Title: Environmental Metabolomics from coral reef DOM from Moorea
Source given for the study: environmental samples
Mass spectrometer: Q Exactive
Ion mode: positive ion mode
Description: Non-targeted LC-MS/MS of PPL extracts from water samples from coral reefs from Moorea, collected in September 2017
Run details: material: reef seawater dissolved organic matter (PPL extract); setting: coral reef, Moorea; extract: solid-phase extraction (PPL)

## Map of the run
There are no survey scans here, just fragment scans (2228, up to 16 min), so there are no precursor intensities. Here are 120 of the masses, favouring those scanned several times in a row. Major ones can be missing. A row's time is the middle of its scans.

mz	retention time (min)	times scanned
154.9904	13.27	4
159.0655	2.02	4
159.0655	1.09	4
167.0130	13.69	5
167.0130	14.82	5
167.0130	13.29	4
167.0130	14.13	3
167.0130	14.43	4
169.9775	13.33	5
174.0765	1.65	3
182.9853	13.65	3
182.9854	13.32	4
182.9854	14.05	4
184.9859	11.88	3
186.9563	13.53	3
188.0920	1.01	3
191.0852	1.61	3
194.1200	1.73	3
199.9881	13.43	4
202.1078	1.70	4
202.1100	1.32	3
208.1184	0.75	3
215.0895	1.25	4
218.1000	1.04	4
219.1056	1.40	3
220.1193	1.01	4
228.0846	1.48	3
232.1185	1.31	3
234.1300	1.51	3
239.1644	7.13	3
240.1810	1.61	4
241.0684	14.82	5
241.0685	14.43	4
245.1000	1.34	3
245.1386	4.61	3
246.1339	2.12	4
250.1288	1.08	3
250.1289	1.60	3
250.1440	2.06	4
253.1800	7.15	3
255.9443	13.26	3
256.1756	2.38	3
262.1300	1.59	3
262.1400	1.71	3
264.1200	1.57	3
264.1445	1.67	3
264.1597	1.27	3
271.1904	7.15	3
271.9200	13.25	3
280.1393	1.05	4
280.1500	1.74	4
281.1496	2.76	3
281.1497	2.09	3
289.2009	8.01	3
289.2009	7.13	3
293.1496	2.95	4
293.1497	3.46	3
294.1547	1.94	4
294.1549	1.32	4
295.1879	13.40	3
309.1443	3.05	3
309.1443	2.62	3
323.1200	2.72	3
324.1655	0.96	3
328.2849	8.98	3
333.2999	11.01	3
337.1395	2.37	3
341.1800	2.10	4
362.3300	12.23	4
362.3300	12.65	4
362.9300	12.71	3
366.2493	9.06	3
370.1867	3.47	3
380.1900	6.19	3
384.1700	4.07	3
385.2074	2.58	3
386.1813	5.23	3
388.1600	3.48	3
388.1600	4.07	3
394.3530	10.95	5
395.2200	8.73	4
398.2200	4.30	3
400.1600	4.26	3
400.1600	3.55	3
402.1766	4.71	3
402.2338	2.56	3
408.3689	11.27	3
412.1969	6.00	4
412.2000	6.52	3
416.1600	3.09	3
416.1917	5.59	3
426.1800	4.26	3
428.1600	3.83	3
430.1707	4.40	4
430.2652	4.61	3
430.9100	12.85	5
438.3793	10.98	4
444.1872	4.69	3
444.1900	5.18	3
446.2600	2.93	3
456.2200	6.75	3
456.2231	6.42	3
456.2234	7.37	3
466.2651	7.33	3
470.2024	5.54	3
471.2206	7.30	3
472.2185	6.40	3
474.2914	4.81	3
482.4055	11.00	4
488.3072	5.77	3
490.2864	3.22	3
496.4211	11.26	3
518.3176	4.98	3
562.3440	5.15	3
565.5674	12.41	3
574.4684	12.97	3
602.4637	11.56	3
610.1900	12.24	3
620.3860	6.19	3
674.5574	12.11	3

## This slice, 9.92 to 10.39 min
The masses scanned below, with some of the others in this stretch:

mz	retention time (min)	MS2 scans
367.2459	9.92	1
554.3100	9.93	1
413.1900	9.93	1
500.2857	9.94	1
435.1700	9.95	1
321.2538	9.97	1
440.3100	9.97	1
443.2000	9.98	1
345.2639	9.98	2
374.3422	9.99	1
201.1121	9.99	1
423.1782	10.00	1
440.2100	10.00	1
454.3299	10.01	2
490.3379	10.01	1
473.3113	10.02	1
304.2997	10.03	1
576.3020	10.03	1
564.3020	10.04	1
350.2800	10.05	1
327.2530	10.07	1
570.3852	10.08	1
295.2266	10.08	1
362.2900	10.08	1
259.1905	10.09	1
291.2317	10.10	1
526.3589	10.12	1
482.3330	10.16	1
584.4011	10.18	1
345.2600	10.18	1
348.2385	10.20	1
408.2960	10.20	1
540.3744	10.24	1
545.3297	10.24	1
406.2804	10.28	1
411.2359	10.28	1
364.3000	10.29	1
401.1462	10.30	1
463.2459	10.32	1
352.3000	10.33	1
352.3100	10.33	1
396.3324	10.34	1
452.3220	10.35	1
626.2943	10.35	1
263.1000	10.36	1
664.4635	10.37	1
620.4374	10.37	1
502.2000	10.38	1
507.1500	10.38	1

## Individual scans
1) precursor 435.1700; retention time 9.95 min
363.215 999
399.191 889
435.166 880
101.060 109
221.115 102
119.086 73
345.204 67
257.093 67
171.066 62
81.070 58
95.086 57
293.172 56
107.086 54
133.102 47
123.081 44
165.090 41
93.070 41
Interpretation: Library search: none. Formula: undetermined. Small ions: 119.086 C9H11+, 107.086 C8H11+, 101.060 C5H9O2+, 95.086 C7H11+, 81.070 C6H9+.

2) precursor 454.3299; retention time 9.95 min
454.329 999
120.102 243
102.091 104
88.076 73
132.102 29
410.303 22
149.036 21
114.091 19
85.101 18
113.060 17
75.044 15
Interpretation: Best ion formula, uncertain: C22H49NO6P+. A better scan would help confirm this. Estimated probability 0.55.
Assigned peaks: m/z 454.329 C22H49NO6P+ (precursor) | m/z 410.303 C20H45NO5P+ loss of C2H4O | m/z 149.036 C5H10O3P+ | m/z 132.102 C6H14NO2+ | m/z 120.102 C5H14NO2+ | m/z 114.091 C6H12NO+ | m/z 113.060 C6H9O2+ | m/z 102.091 C5H12NO+ | m/z 88.076 C4H10NO+ | m/z 85.101 C6H13+ | m/z 75.044 C3H7O2+

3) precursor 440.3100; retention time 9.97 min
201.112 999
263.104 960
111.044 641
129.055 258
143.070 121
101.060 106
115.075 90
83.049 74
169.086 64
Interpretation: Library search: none. Formula: undetermined. Small ions: 143.070 C7H11O3+, 129.055 C6H9O3+, 115.075 C6H11O2+, 111.044 C6H7O2+, 101.060 C5H9O2+, 83.049 C5H7O+.

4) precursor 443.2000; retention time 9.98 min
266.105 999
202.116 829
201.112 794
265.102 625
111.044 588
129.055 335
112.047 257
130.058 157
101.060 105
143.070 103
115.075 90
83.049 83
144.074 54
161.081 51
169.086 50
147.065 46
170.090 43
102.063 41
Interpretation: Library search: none. Formula: undetermined. Small ions: 169.086 C9H13O3+, 161.081 C7H13O4+, 143.070 C7H11O3+, 129.055 C6H9O3+, 115.075 C6H11O2+, 111.044 C6H7O2+, 101.060 C5H9O2+, 83.049 C5H7O+.

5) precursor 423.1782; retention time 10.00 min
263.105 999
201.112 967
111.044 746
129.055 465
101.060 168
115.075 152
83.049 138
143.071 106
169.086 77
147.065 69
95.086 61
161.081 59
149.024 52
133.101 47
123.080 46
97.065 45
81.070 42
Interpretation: Ion C19H32ClO8+, likely [M+H]+ of C19H31ClO8; structure open. This ion alone may not settle the call. Estimated probability 0.78.
Assigned peaks: m/z 263.105 C12H20ClO4+ loss of C7H12O4 | m/z 201.112 C10H17O4+ | m/z 169.086 C9H13O3+ | m/z 161.081 C7H13O4+ | m/z 149.024 C8H5O3+ | m/z 147.065 C6H11O4+ | m/z 143.071 C7H11O3+ | m/z 133.101 C10H13+ | m/z 129.055 C6H9O3+ | m/z 123.080 C8H11O+ | m/z 115.075 C6H11O2+ | m/z 111.044 C6H7O2+ | m/z 101.060 C5H9O2+ | m/z 97.065 C6H9O+ | m/z 95.086 C7H11+ | m/z 83.049 C5H7O+ | m/z 81.070 C6H9+

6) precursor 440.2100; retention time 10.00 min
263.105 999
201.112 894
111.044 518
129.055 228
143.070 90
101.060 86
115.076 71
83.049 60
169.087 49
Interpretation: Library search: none. Formula: undetermined. Small ions: 143.070 C7H11O3+, 129.055 C6H9O3+, 115.076 C6H11O2+, 111.044 C6H7O2+, 101.060 C5H9O2+, 83.049 C5H7O+.

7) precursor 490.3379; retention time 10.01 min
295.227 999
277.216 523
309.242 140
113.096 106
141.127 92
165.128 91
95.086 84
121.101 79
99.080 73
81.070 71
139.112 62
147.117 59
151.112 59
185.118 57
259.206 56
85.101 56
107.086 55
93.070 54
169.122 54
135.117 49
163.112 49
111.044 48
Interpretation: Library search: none. Candidate ion formulas, none certain: C25H48NO8+, score 0.70. Assuming C25H48NO8+: peaks explained: 309.242 C19H33O3+, 295.227 C18H31O3+, 259.206 C18H27O+, 185.118 C10H17O3+, 169.122 C10H17O2+, 165.128 C11H17O+, 163.112 C11H15O+, 151.112 C10H15O+, 147.117 C11H15+, 141.127 C9H17O+, 139.112 C9H15O+, 135.117 C10H15+, 121.101 C9H13+, 113.096 C7H13O+, 111.044 C6H7O2+, 107.086 C8H11+, 99.080 C6H11O+, 95.086 C7H11+, 93.070 C7H9+, 85.101 C6H13+, 81.070 C6H9+.

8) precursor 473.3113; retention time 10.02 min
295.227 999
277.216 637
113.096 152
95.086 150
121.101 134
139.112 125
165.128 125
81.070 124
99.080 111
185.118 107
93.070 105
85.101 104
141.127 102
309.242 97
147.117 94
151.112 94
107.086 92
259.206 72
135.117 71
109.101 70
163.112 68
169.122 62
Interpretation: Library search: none. Candidate ion formulas, none certain: C25H45O8+, score 0.87. The first would be C25H44O8 as [M+H]+. Assuming C25H45O8+: peaks explained: 309.242 C19H33O3+, 295.227 C18H31O3+, 277.216 C18H29O2+, 259.206 C18H27O+, 185.118 C10H17O3+, 169.122 C10H17O2+, 165.128 C11H17O+, 163.112 C11H15O+, 151.112 C10H15O+, 147.117 C11H15+, 141.127 C9H17O+, 139.112 C9H15O+, 135.117 C10H15+, 121.101 C9H13+, 113.096 C7H13O+, 109.101 C8H13+, 107.086 C8H11+, 99.080 C6H11O+, 95.086 C7H11+, 93.070 C7H9+, 85.101 C6H13+, 81.070 C6H9+.

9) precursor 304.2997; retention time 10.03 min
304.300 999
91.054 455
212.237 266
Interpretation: [M]+ of C21H38N: Benzododecinium, CCCCCCCCCCCC[N+](C)(C)Cc1ccccc1, or an isomer much like it. Estimated probability 0.97. Likely class: Benzene and substituted derivatives.
Assigned peaks: m/z 304.300 C21H38N+ (precursor) | m/z 212.237 C14H30N+ loss of C7H8 | m/z 91.054 C7H7+

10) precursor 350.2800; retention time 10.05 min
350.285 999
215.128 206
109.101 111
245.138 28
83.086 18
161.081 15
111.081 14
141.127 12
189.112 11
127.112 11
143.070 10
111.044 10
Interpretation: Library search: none. Formula: undetermined. Small ions: 143.070 C7H11O3+, 141.127 C9H17O+, 127.112 C8H15O+, 111.081 C7H11O+, 111.044 C6H7O2+, 109.101 C8H13+, 83.086 C6H11+.

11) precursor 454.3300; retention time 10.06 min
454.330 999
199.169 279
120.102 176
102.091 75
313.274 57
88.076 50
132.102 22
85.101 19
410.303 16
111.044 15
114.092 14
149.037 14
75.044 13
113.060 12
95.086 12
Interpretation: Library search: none. Candidate ion formulas, none certain: C22H49NO6P+, score 0.73. The first would be C22H48NO6P as [M+H]+. Assuming C22H49NO6P+: fragments: 410.303 C20H45NO5P+, 313.274 C19H37O3+, 199.169 C12H23O2+, 149.037 C5H10O3P+, 132.102 C6H14NO2+, 120.102 C5H14NO2+, 114.092 C6H12NO+, 113.060 C6H9O2+, 111.044 C6H7O2+, 102.091 C5H12NO+, 95.086 C7H11+, 88.076 C4H10NO+, 85.101 C6H13+, 75.044 C3H7O2+.

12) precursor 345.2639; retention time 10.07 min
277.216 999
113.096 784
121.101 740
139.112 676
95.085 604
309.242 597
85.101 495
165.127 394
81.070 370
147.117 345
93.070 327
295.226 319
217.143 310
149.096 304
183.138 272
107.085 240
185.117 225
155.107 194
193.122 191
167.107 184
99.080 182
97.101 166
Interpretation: Tentatively the lipid FA 18:1;O3 methyl ester (C19H36O5, [M+H]+). Estimated probability 0.54.
Assigned peaks: m/z 309.242 C19H33O3+ loss of 2 H2O | m/z 295.226 C18H31O3+ | m/z 277.216 C18H29O2+ | m/z 217.143 C11H21O4+ loss of C8H16O | m/z 185.117 C10H17O3+ loss of C9H20O2 | m/z 183.138 C11H19O2+ loss of C8H18O3 | m/z 167.107 C10H15O2+ | m/z 165.127 C11H17O+ | m/z 155.107 C9H15O2+ loss of C10H22O3 | m/z 149.096 C10H13O+ | m/z 147.117 C11H15+ | m/z 139.112 C9H15O+ | m/z 121.101 C9H13+ | m/z 113.096 C7H13O+ | m/z 107.085 C8H11+ | m/z 99.080 C6H11O+ | m/z 97.101 C7H13+ | m/z 95.085 C7H11+ | m/z 93.070 C7H9+ | m/z 85.101 C6H13+ | m/z 81.070 C6H9+

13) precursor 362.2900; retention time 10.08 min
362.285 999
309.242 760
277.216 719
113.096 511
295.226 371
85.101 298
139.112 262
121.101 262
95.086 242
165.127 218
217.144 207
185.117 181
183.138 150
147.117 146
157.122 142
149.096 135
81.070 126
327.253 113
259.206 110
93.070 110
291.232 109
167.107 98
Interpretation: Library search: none. Candidate ion formulas, none certain: C19H40NO5+, score 0.85. Assuming C19H40NO5+: fragment formulas: 327.253 C19H35O4+, 309.242 C19H33O3+, 295.226 C18H31O3+, 291.232 C19H31O2+, 277.216 C18H29O2+, 259.206 C18H27O+, 217.144 C11H21O4+, 185.117 C10H17O3+, 183.138 C11H19O2+, 167.107 C10H15O2+, 165.127 C11H17O+, 157.122 C9H17O2+, 149.096 C10H13O+, 147.117 C11H15+, 139.112 C9H15O+, 121.101 C9H13+, 113.096 C7H13O+, 95.086 C7H11+, 93.070 C7H9+, 85.101 C6H13+, 81.070 C6H9+. Losses from the precursor: H2O + NH3 to 327.253.

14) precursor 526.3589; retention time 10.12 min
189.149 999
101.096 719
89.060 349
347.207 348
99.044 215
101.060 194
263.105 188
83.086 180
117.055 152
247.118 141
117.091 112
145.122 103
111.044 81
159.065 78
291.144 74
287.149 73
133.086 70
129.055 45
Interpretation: [M+NH4]+ of C25H48O10; a weak lead is bis[2-[2-(2-butoxyethoxy)ethoxy]ethyl] pentanedioate, CCCCOCCOCCOCCOC(=O)CCCC(=O)OCCOCCOCCOCCCC or something close to it. Estimated probability 0.50.
Assigned peaks: m/z 287.149 C14H23O6+ | m/z 247.118 C11H19O6+ | m/z 189.149 C10H21O3+ | m/z 159.065 C7H11O4+ | m/z 145.122 C8H17O2+ | m/z 133.086 C6H13O3+ | m/z 129.055 C6H9O3+ | m/z 117.091 C6H13O2+ | m/z 117.055 C5H9O3+ | m/z 111.044 C6H7O2+ | m/z 101.096 C6H13O+ | m/z 101.060 C5H9O2+ | m/z 99.044 C5H7O2+ | m/z 89.060 C4H9O2+ | m/z 83.086 C6H11+
Chance of each structure for C25H48O10 [M+NH4]+: 18% bis[2-[2-(2-butoxyethoxy)ethoxy]ethyl] pentanedioate, CCCCOCCOCCOCCOC(=O)CCCC(=O)OCCOCCOCCOCCCC | 82% none of these

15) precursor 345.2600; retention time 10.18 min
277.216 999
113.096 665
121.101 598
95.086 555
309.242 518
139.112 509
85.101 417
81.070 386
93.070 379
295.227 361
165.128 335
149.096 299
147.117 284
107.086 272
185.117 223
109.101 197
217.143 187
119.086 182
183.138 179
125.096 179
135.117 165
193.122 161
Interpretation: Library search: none. Formula: undetermined. Small ions: 147.117 C11H15+, 139.112 C9H15O+, 135.117 C10H15+, 125.096 C8H13O+, 121.101 C9H13+, 119.086 C9H11+, 113.096 C7H13O+, 109.101 C8H13+, 107.086 C8H11+, 95.086 C7H11+, 93.070 C7H9+, 85.101 C6H13+, 81.070 C6H9+.

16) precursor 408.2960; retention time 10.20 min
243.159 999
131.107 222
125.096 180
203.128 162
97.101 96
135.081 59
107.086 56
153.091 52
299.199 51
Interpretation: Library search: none. Candidate ion formulas, none certain: C20H42NO7+, score 0.09. Small ions: 153.091 C9H13O2+, 135.081 C9H11O+, 131.107 C7H15O2+, 125.096 C8H13O+, 107.086 C8H11+, 97.101 C7H13+.

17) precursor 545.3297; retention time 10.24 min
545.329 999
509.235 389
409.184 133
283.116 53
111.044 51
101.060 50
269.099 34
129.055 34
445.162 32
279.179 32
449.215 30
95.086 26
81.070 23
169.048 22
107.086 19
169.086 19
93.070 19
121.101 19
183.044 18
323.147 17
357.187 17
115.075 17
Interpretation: Best ion formula, uncertain: C26H50NaO10+. This ion alone may not settle the call.

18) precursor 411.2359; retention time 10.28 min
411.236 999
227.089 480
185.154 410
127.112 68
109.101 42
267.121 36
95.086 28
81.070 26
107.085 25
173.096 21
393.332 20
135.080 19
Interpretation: Best ion formula, uncertain: C20H36NaO7+. Estimated probability 0.55.
Assigned peaks: m/z 411.236 C20H36NaO7+ (precursor) | m/z 267.121 C12H20NaO5+ loss of C8H16O2 | m/z 227.089 C9H16NaO5+ loss of C11H20O2 | m/z 185.154 C11H21O2+ | m/z 173.096 C12H13O+ | m/z 135.080 C9H11O+ | m/z 127.112 C8H15O+ | m/z 109.101 C8H13+ | m/z 107.085 C8H11+ | m/z 95.086 C7H11+ | m/z 81.070 C6H9+

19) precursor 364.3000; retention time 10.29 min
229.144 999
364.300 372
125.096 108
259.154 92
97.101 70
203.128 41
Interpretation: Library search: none. Formula: undetermined. Small ions: 125.096 C8H13O+, 97.101 C7H13+.

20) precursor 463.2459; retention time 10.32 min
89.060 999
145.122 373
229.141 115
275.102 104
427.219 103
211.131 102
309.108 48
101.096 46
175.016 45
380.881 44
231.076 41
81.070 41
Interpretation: Ion C22H40O8P+, likely [M+H]+ of C22H39O8P; structure open. A better scan would help confirm this. Estimated probability 0.85.
Assigned peaks: m/z 175.016 C6H8O4P+ | m/z 145.122 C8H17O2+ | m/z 101.096 C6H13O+ | m/z 89.060 C4H9O2+ | m/z 81.070 C6H9+
Chance of each structure for C22H39O8P [M+H]+: 17% CCCCOCCOCCOP(=O)(OCCOCCOCCCC)Oc1ccccc1 (in silico) | 83% none of these

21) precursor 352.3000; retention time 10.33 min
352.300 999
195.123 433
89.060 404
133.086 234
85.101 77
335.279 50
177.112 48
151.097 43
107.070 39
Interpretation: Best ion formula, uncertain: C25H38N+. Possibly formed in the source. Some main peaks are unassigned, so the spectrum may be mixed.

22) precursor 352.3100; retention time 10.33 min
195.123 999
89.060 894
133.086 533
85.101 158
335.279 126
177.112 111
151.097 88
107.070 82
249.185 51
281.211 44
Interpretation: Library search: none. Formula: undetermined. Small ions: 151.097 C6H15O4+, 133.086 C6H13O3+, 107.070 C4H11O3+, 89.060 C4H9O2+, 85.101 C6H13+. Possible markers: 133.086 (polyethylene glycol unit), 89.060 (polyethylene glycol unit).

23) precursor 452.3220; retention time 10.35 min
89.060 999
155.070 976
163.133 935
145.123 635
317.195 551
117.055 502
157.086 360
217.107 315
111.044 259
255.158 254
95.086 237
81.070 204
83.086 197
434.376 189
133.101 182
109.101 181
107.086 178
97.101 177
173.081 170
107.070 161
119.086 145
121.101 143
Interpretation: Likely Bis[2-(2-butoxyethoxy)ethyl] hexandioate, CCCCOCCOCCOC(=O)CCCCC(=O)OCCOCCOCCCC or a close isomer (C22H42O8, [M+NH4]+). Estimated probability 0.77.
Assigned peaks: m/z 217.107 C10H17O5+ | m/z 173.081 C8H13O4+ | m/z 163.133 C8H19O3+ | m/z 157.086 C8H13O3+ | m/z 155.070 C8H11O3+ | m/z 145.123 C8H17O2+ | m/z 133.101 C10H13+ | m/z 121.101 C9H13+ | m/z 119.086 C9H11+ | m/z 117.055 C5H9O3+ | m/z 111.044 C6H7O2+ | m/z 109.101 C8H13+ | m/z 107.086 C8H11+ | m/z 107.070 C4H11O3+ | m/z 97.101 C7H13+ | m/z 95.086 C7H11+ | m/z 89.060 C4H9O2+ | m/z 83.086 C6H11+ | m/z 81.070 C6H9+
Chance of each structure for C22H42O8 [M+NH4]+: 16% Bis[2-(2-butoxyethoxy)ethyl] hexandioate, CCCCOCCOCCOC(=O)CCCCC(=O)OCCOCCOCCCC | 84% none of these

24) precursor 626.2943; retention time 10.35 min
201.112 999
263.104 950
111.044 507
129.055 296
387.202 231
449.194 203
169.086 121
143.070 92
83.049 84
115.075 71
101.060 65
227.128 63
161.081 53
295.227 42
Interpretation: Best ion formula, uncertain: C28H49ClNO12+. Estimated probability 0.67.
Assigned peaks: m/z 449.194 C21H34ClO8+ loss of C7H15NO4 | m/z 387.202 C19H31O8+ | m/z 295.227 C18H31O3+ | m/z 263.104 C12H20ClO4+ | m/z 227.128 C12H19O4+ | m/z 201.112 C10H17O4+ | m/z 169.086 C9H13O3+ | m/z 161.081 C7H13O4+ | m/z 143.070 C7H11O3+ | m/z 129.055 C6H9O3+ | m/z 115.075 C6H11O2+ | m/z 111.044 C6H7O2+ | m/z 101.060 C5H9O2+ | m/z 83.049 C5H7O+

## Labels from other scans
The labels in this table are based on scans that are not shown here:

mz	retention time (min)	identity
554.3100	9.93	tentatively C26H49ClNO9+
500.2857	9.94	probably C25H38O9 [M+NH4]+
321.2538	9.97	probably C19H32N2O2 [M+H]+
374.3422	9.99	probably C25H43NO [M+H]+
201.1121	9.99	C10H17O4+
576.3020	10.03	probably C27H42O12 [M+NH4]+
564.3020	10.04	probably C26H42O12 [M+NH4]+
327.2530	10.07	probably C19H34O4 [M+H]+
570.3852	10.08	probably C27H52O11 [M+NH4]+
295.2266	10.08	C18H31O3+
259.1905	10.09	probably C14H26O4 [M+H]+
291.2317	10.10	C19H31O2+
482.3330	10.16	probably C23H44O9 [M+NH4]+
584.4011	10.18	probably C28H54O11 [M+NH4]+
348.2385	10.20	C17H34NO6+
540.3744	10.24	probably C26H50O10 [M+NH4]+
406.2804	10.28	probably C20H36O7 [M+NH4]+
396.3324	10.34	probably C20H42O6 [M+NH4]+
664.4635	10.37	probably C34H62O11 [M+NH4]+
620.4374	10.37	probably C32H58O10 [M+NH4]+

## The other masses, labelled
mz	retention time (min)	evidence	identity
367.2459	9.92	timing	probably [M+Na]+ of the molecule that gives 345.2639 (tentatively FA 18:1;O3 methyl ester)
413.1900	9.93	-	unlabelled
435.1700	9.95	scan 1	unlabelled
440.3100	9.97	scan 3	unlabelled
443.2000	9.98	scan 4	unlabelled
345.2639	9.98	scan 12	tentatively FA 18:1;O3 methyl ester, C19H36O5 [M+H]+
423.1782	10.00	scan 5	probably C19H31ClO8 [M+H]+
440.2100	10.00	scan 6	unlabelled
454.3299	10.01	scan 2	tentatively C22H49NO6P+
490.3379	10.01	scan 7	unlabelled
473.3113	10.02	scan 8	unlabelled
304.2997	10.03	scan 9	Benzododecinium or an isomer, C21H38N [M]+, usually a lab contaminant
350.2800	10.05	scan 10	unlabelled
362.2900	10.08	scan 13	unlabelled
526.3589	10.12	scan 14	tentatively bis[2-[2-(2-butoxyethoxy)ethoxy]ethyl] pentanedioate or an isomer, C25H48O10 [M+NH4]+, usually a lab contaminant
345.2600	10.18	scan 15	unlabelled
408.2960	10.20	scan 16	unlabelled
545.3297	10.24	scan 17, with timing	probably [M+Na]+ of the molecule that gives 540.3744 (C26H50O10)
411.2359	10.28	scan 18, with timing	probably [M+Na]+ of the molecule that gives 406.2804 (C20H36O7)
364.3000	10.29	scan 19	unlabelled
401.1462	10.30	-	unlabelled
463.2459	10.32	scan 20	probably C22H39O8P [M+H]+
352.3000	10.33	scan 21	tentatively C25H38N+ (the spectrum may be mixed)
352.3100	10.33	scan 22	unlabelled
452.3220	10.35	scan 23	likely Bis[2-(2-butoxyethoxy)ethyl] hexandioate or an isomer, C22H42O8 [M+NH4]+, usually a lab contaminant
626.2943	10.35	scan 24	tentatively C28H49ClNO12+
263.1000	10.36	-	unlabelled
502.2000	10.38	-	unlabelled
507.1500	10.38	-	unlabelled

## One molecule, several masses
- At 9.98 min, 2 masses probably come from one molecule, tentatively FA 18:1;O3 methyl ester (C19H36O5): 345.2639 [M+H]+ and 367.2459 [M+Na]+.
- At 10.24 min, 2 masses probably come from one molecule, C26H50O10: 540.3744 [M+NH4]+ and 545.3297 [M+Na]+.
- At 10.28 min, 2 masses probably come from one molecule, C20H36O7: 406.2804 [M+NH4]+ and 411.2359 [M+Na]+.